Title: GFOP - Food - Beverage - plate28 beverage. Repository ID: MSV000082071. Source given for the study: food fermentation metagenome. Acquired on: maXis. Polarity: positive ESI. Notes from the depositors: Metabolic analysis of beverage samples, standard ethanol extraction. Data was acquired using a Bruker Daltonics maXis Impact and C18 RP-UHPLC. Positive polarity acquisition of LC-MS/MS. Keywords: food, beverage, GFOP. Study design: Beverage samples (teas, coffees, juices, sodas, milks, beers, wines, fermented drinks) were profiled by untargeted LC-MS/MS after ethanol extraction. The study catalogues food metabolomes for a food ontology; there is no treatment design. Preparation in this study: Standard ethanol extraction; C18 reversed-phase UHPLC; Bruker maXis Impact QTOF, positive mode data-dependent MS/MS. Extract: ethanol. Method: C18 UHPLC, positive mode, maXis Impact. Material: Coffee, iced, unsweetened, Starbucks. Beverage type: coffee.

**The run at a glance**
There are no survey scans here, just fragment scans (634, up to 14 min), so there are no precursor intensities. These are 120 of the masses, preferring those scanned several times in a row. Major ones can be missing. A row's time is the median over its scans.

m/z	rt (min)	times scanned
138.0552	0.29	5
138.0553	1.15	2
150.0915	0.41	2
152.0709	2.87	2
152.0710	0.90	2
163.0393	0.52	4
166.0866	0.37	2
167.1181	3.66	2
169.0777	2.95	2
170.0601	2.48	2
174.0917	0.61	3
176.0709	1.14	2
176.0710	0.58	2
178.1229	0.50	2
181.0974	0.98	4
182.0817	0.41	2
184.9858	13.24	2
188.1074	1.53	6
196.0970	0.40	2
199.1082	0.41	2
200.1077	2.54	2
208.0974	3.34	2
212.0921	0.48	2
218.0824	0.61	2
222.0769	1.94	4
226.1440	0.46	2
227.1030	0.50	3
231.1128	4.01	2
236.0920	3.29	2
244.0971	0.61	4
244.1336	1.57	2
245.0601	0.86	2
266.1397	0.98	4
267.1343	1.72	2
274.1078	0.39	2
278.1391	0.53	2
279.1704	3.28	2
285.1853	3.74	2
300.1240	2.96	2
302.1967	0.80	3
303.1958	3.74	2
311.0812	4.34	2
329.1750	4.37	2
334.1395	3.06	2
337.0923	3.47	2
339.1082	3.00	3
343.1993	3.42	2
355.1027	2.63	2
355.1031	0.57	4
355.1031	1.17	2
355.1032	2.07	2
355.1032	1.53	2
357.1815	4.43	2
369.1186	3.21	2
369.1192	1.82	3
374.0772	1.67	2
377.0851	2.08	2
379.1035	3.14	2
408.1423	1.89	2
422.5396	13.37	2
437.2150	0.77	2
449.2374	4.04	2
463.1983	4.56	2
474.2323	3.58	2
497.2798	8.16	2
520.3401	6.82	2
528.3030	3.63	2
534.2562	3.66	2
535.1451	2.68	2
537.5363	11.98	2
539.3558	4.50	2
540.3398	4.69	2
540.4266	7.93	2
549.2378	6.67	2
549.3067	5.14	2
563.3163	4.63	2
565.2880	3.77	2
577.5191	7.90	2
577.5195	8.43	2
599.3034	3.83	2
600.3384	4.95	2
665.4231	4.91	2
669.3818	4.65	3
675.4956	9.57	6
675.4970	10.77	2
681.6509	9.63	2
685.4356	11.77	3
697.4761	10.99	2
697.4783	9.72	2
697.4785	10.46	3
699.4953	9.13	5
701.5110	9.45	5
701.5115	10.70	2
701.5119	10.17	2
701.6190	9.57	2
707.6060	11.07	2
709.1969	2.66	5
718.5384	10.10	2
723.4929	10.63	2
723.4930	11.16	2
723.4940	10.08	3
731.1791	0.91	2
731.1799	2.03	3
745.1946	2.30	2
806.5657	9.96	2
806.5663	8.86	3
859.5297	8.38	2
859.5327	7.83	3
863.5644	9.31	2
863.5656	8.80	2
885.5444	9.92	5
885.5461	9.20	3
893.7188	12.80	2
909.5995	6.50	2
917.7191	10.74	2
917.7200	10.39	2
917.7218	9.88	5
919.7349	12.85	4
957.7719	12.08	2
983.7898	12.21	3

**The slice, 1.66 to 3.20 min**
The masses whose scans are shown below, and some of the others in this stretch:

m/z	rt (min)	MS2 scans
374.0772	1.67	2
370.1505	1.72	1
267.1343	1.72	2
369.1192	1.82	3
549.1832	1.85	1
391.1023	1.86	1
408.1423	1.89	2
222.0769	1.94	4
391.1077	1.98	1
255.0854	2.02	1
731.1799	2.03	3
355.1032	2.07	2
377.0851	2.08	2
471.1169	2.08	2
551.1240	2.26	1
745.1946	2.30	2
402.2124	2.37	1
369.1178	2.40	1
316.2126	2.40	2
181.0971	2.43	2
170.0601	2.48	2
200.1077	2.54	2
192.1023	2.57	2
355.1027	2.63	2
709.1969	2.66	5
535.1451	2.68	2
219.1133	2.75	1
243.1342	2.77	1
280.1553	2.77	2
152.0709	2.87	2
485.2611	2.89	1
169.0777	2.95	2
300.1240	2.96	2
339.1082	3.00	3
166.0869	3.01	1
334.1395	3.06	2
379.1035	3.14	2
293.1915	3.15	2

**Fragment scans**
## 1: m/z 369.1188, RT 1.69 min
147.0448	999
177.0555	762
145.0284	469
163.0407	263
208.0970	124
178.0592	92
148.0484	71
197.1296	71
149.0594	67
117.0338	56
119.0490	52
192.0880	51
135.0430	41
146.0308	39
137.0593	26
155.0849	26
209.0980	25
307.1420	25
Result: The ion is C17H21O9+.
Chance of each structure for C17H22O10 [M+H-H2O]+:
COc1cc(C=CC(=O)OCC(O)C(O)C(O)C(O)C=O)cc(OC)c1O (0.07)
sinapoyl glucose, COc1cc(C=CC(=O)C(=O)C(O)C(O)C(O)C(O)CO)cc(OC)c1O (0.03)
other (0.90)

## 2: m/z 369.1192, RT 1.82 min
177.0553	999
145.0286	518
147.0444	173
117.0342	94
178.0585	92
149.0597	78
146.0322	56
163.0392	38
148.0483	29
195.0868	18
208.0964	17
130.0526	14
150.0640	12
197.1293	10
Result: Fragments: 177.0553 C10H9O3+, 147.0444 C9H7O2+, 145.0286 C9H5O2+, 117.0342 C8H5O+. 3-O-Feruloylquinic acid, COc1cc(C=CC(=O)OC2CC(O)(C(=O)O)CC(O)C2O)ccc1O or a close isomer (C17H20O9, [M+H]+).
Chance of each structure for C17H20O9 [M+H]+:
3-O-Feruloylquinic acid, COc1cc(C=CC(=O)OC2CC(O)(C(=O)O)CC(O)C2O)ccc1O (0.41)
COc1ccc(C=CC(=O)OC2CC(O)(C(=O)O)CC(O)C2O)cc1O (0.08)
4-Feruloylquinic acid, COc1cc(C=CC(=O)OC2C(O)CC(O)(C(=O)O)CC2O)ccc1O (0.04)
other (0.47)

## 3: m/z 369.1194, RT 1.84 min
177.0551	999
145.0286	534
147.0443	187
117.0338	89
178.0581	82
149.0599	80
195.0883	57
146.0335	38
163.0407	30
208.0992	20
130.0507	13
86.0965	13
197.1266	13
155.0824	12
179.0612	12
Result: 3-O-Feruloylquinic acid, COc1cc(C=CC(=O)OC2CC(O)(C(=O)O)CC(O)C2O)ccc1O or a close isomer (C17H20O9, [M+H]+).
Chance of each structure for C17H20O9 [M+H]+:
3-O-Feruloylquinic acid, COc1cc(C=CC(=O)OC2CC(O)(C(=O)O)CC(O)C2O)ccc1O (0.40)
COc1ccc(C=CC(=O)OC2CC(O)(C(=O)O)CC(O)C2O)cc1O (0.08)
4-Feruloylquinic acid, COc1cc(C=CC(=O)OC2C(O)CC(O)(C(=O)O)CC2O)ccc1O (0.04)
other (0.48)

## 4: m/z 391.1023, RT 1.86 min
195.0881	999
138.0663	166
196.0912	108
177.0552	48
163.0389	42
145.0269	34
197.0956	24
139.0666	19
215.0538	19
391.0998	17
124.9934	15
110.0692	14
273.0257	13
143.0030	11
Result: Comes out with scan 2, and the two masses fit one molecule, C17H20O9, as [M+H]+ there and [M+Na]+ here. So this ion is probably C17H20NaO9+.

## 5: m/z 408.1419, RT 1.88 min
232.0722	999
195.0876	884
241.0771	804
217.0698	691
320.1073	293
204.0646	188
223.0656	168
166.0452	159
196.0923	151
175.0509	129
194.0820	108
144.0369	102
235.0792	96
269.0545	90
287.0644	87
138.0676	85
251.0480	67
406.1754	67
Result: Formula candidates: C19H26N3O3S2+ 0.65. Top candidate: [M+H]+ of C19H25N3O3S2. Under C19H26N3O3S2+: assigned ions: 232.0722 C11H10N3O3+, 195.0876 C8H19OS2+.

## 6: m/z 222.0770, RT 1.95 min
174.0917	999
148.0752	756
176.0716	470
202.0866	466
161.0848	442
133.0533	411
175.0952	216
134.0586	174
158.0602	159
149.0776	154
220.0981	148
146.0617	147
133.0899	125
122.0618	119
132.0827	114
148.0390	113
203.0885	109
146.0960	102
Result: Peaks explained: 176.0716 C10H10NO2+, 158.0602 C10H8NO+, 148.0752 C9H10NO+, 148.0390 C8H6NO2+. Likely formula C11H11NO4 ([M+H]+, ion C11H12NO4+).

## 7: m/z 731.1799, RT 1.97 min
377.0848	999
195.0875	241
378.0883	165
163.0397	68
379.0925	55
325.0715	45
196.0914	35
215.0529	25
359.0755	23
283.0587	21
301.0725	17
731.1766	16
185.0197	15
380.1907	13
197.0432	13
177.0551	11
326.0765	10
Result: Assigned product ions: 377.0848 C16H18NaO9+, 325.0715 C18H13O6+, 195.0875 C7H15O6+, 163.0397 C9H7O3+. The ion is C32H36NaO18+. Class: Organooxygen compounds.

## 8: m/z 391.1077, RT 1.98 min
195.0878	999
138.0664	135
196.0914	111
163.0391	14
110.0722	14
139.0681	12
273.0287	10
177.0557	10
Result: Formula candidates: C17H19N4O5S+ 0.72. Top candidate: [M+H]+ of C17H18N4O5S. Under C17H19N4O5S+: peaks explained: 195.0878 C8H11N4O2+, 138.0664 C6H8N3O+.

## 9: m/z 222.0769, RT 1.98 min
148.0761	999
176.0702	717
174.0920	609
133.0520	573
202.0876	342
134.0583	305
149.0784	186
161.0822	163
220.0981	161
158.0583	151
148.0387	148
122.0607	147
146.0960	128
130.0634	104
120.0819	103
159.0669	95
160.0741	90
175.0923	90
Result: Assigned ions: 176.0702 C10H10NO2+, 148.0761 C9H10NO+. Likely formula C11H11NO4 ([M+H]+, ion C11H12NO4+).

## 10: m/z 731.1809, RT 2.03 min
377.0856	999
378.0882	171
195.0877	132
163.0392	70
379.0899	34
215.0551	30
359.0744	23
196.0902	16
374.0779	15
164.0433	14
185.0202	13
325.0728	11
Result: The ion is C32H36NaO18+.

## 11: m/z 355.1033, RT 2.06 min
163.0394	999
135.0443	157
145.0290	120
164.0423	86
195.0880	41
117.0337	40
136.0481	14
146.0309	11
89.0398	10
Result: Peaks explained: 163.0394 C9H7O3+, 135.0443 C8H7O2+. [M+H]+, C16H18O9, O=C(C=Cc1ccc(O)c(O)c1)OC1CC(O)(C(=O)O)CC(O)C1O, Chlorogenic Acid [level 2] Could also be Cryptochlorogenic acid (O=C(C=Cc1ccc(O)c(O)c1)OC1C(O)CC(O)(C(=O)O)CC1O).

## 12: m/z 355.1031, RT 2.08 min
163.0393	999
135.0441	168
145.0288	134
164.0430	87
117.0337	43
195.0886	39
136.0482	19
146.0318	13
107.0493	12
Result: Fragment formulas: 163.0393 C9H7O3+, 145.0288 C9H5O2+, 135.0441 C8H7O2+. Putatively Chlorogenic Acid (C16H18O9, [M+H]+): O=C(C=Cc1ccc(O)c(O)c1)OC1CC(O)(C(=O)O)CC(O)C1O The isomer Cryptochlorogenic acid (O=C(C=Cc1ccc(O)c(O)c1)OC1C(O)CC(O)(C(=O)O)CC1O) fits about as well.

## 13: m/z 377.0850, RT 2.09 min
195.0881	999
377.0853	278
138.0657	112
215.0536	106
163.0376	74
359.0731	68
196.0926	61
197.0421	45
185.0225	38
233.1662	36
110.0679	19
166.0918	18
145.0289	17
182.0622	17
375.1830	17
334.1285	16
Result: Comes out with scan 11, and together they fit one molecule, C16H18O9, as [M+H]+ there and [M+Na]+ here. That would make the ion C16H18NaO9+.

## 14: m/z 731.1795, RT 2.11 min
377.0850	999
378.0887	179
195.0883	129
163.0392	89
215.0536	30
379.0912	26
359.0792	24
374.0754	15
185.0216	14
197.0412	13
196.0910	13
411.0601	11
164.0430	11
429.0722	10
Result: Elutes with scan 11, and the two masses fit one molecule, C16H18O9, as [M+H]+ there and [2M+Na]+ here. So this ion is probably C32H36NaO18+.

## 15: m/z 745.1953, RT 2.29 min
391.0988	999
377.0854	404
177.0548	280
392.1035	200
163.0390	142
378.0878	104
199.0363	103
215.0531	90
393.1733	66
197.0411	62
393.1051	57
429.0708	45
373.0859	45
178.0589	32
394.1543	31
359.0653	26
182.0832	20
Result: Fragment formulas: 215.0531 C7H12NaO6+, 199.0363 C10H8NaO3+, 177.0548 C10H9O3+, 163.0390 C9H7O3+. Likely formula C33H38O18 ([M+Na]+, ion C33H38NaO18+).

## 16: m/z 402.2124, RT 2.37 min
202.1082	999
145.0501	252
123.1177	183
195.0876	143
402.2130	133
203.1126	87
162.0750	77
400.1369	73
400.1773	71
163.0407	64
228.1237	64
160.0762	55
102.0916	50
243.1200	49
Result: Peaks explained: 228.1237 C11H18NO4+, 202.1082 C9H16NO4+, 160.0762 C10H10NO+, 145.0501 C6H9O4+, 123.1177 C9H15+, 102.0916 C5H12NO+. Likely formula C19H31NO8 ([M+H]+, ion C19H32NO8+). Class: Carboxylic acids and derivatives.
Chance of each structure for C19H31NO8 [M+H]+:
CC1(C)CC(OC(=O)CCC(=O)O)CC(C)(C)N1CCOC(=O)CCC(=O)O (in silico) (0.22)
other (0.78)

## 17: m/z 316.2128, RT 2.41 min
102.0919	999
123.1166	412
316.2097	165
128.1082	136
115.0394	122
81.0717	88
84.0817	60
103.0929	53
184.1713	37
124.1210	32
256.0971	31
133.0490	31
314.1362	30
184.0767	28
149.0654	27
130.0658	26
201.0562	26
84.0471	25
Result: Likely formula C16H29NO5 ([M+H]+, ion C16H30NO5+). Class: Fatty Acyls.
Chance of each structure for C16H29NO5 [M+H]+:
COC(=O)CCC(=O)OCCN1C(C)(C)CC(O)CC1(C)C (0.11)
CC1(C)CC(OC(=O)CCCC(=O)O)CC(C)(C)N1CCO (in silico) (0.03)
COC(=O)CCC(=O)OC1CC(C)(C)N(CCO)C(C)(C)C1 (in silico) (0.03)
other (0.83)

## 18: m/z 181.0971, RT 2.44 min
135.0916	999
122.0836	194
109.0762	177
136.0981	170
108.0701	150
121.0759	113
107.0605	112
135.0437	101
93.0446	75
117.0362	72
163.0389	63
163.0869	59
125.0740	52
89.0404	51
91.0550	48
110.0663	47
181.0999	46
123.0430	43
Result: Peaks explained: 135.0916 C8H11N2+, 135.0437 C8H7O2+, 121.0759 C7H9N2+, 109.0762 C6H9N2+, 107.0605 C6H7N2+, 93.0446 C5H5N2+. The ion is C9H13N2O2+.

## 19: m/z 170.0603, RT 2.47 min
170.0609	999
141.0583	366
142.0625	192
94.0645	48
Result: Likely formula C11H7NO ([M+H]+, ion C11H8NO+).
Chance of each structure for C11H7NO [M+H]+:
cyclopenta[g][1,4]benzoxazine, c1cc2cc3nccoc3cc2c1 (0.28)
other (0.72)

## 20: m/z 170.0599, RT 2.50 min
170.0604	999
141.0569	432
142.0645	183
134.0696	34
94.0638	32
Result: Likely formula C11H7NO ([M+H]+, ion C11H8NO+). A better scan would help confirm this.
Chance of each structure for C11H7NO [M+H]+:
cyclopenta[g][1,4]benzoxazine, c1cc2cc3nccoc3cc2c1 (0.23)
other (0.77)

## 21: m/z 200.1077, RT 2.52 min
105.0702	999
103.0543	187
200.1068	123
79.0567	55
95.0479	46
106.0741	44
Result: Fragment formulas: 105.0702 C8H9+, 103.0543 C8H7+. The ion is C13H14NO+.

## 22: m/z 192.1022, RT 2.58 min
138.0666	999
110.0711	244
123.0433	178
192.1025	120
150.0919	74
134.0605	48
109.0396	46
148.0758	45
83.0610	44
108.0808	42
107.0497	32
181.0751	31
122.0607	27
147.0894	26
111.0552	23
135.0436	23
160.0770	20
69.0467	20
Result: The ion is C11H14NO2+. A better scan would help confirm this.

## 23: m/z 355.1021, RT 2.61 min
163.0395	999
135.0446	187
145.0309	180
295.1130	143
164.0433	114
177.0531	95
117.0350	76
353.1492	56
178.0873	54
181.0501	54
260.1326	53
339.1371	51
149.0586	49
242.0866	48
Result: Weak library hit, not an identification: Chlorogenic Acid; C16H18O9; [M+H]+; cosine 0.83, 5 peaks. Formula candidates: C10H20N4O8P+ 0.29.

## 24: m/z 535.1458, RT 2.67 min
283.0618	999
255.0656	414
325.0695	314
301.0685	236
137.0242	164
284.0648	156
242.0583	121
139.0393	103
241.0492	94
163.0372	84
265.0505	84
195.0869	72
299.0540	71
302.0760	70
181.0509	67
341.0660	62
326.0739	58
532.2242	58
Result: The ion is C25H27O13+.

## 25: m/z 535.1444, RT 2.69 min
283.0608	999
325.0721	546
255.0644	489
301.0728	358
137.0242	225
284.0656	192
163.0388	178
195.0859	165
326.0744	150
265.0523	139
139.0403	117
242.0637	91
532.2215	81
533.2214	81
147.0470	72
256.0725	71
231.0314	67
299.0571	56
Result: Peaks explained: 325.0721 C18H13O6+, 283.0608 C16H11O5+. The ion is C25H27O13+.

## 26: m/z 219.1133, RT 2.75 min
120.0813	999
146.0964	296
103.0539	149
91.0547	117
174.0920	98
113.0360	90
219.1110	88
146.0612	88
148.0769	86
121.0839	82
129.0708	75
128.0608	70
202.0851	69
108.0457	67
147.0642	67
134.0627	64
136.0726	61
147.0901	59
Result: Ion formula probably C12H15N2O2+. The call may need more than this one scan.
Chance of each structure for C12H14N2O2 [M+H]+:
Cyclo(L-Phe-Ala), CC1NC(=O)C(Cc2ccccc2)NC1=O (0.24)
other (0.76)

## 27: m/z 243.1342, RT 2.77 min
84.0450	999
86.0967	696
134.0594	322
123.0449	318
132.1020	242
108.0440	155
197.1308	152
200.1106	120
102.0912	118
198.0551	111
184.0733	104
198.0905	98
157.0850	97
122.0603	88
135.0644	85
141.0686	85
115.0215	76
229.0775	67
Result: Assigned product ions: 86.0967 C5H12N+, 84.0450 C4H6NO+. Likely formula C11H18N2O4 ([M+H]+, ion C11H19N2O4+).
Chance of each structure for C11H18N2O4 [M+H]+:
Pyroglutamylleucine, CC(C)CC(NC(=O)C1CCC(=O)N1)C(=O)O (0.15)
PyroglutamylIsoleucine, CCC(C)C(NC(=O)C1CCC(=O)N1)C(=O)O (0.07)
CC=C(NC=O)C(=O)NC(CC(C)C)C(=O)O (in silico) (0.03)
other (0.75)

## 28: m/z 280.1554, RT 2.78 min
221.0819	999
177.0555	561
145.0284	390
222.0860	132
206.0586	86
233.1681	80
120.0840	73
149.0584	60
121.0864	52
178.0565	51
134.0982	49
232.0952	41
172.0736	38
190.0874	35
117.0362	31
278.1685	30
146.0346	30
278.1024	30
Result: Assigned product ions: 221.0819 C12H13O4+, 177.0555 C10H9O3+, 145.0284 C9H5O2+. [M]+ of C15H22NO4, probably Feruloylcholine, COc1cc(C=CC(=O)OCC[N+](C)(C)C)ccc1O. Class: Cinnamic acids and derivatives.
Chance of each structure for C15H22NO4 [M]+:
Feruloylcholine, COc1cc(C=CC(=O)OCC[N+](C)(C)C)ccc1O (0.76)
COc1ccc(C=CC(=O)OCC[N+](C)(C)C)cc1O (0.05)
other (0.19)

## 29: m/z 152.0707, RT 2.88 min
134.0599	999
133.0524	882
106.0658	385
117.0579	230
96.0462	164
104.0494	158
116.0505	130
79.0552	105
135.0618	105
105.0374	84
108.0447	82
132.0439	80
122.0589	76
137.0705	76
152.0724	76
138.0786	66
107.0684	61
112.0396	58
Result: Assigned product ions: 134.0599 C8H8NO+, 106.0658 C7H8N+, 104.0494 C7H6N+. Likely formula C8H9NO2 ([M+H]+, ion C8H10NO2+).
Chance of each structure for C8H9NO2 [M+H]+:
2-(3-hydroxyprop-1-enyl)pyridin-3-ol, OCC=Cc1ncccc1O (0.08)
1-(3-hydroxy-2-pyridinyl)propan-1-one, CCC(=O)c1ncccc1O (0.04)
6-(3-hydroxyprop-1-enyl)pyridin-3-ol, OCC=Cc1ccc(O)cn1 (0.04)
other (0.84)

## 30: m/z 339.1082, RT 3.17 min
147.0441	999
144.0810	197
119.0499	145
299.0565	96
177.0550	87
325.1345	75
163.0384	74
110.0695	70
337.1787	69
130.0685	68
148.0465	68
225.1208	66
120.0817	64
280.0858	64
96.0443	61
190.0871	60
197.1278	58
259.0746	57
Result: Likely formula C16H18O8 ([M+H]+, ion C16H19O8+).

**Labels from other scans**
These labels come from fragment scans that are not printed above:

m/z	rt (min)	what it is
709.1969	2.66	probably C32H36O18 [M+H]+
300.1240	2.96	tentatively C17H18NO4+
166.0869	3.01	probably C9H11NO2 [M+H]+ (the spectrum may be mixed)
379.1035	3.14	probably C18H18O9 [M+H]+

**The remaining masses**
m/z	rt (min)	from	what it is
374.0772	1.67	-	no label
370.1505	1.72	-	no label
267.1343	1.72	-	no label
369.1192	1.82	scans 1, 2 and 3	3-O-Feruloylquinic acid or an isomer, C17H20O9 [M+H]+
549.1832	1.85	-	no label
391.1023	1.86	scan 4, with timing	probably [M+Na]+ of the molecule that gives 369.1192 (3-O-Feruloylquinic acid or an isomer)
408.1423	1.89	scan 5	no label
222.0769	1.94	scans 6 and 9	probably C11H11NO4 [M+H]+
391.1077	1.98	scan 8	no label
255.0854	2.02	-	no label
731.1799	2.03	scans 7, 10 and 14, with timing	probably [2M+Na]+ of the molecule that gives 355.1032 (putatively Chlorogenic Acid or an isomer)
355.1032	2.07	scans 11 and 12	putatively Chlorogenic Acid or an isomer, C16H18O9 [M+H]+
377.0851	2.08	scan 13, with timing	probably [M+Na]+ of the molecule that gives 355.1032 (putatively Chlorogenic Acid or an isomer)
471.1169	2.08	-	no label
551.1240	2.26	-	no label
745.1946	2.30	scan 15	probably C33H38O18 [M+Na]+
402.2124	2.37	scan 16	probably C19H31NO8 [M+H]+
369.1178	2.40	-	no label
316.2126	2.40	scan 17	probably C16H29NO5 [M+H]+
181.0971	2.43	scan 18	C9H13N2O2+
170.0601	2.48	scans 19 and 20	probably C11H7NO [M+H]+
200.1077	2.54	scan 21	C13H14NO+
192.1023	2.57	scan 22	probably C11H14NO2+
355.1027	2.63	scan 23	no label
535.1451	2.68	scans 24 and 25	C25H27O13+
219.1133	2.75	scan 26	tentatively C12H15N2O2+
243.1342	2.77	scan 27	probably C11H18N2O4 [M+H]+
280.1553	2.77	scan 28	likely Feruloylcholine, C15H22NO4 [M]+
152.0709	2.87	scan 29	probably C8H9NO2 [M+H]+
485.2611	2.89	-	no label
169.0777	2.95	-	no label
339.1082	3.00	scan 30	probably C16H18O8 [M+H]+
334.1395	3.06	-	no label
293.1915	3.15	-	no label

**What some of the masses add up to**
- At 1.82 min, 2 masses probably come from one molecule, 3-O-Feruloylquinic acid or an isomer (C17H20O9): 369.1192 [M+H]+ and 391.1023 [M+Na]+.
- At 2.07 min, 3 masses probably come from one molecule, putatively Chlorogenic Acid or an isomer (C16H18O9): 355.1032 [M+H]+, 377.0851 [M+Na]+ and 731.1799 [2M+Na]+.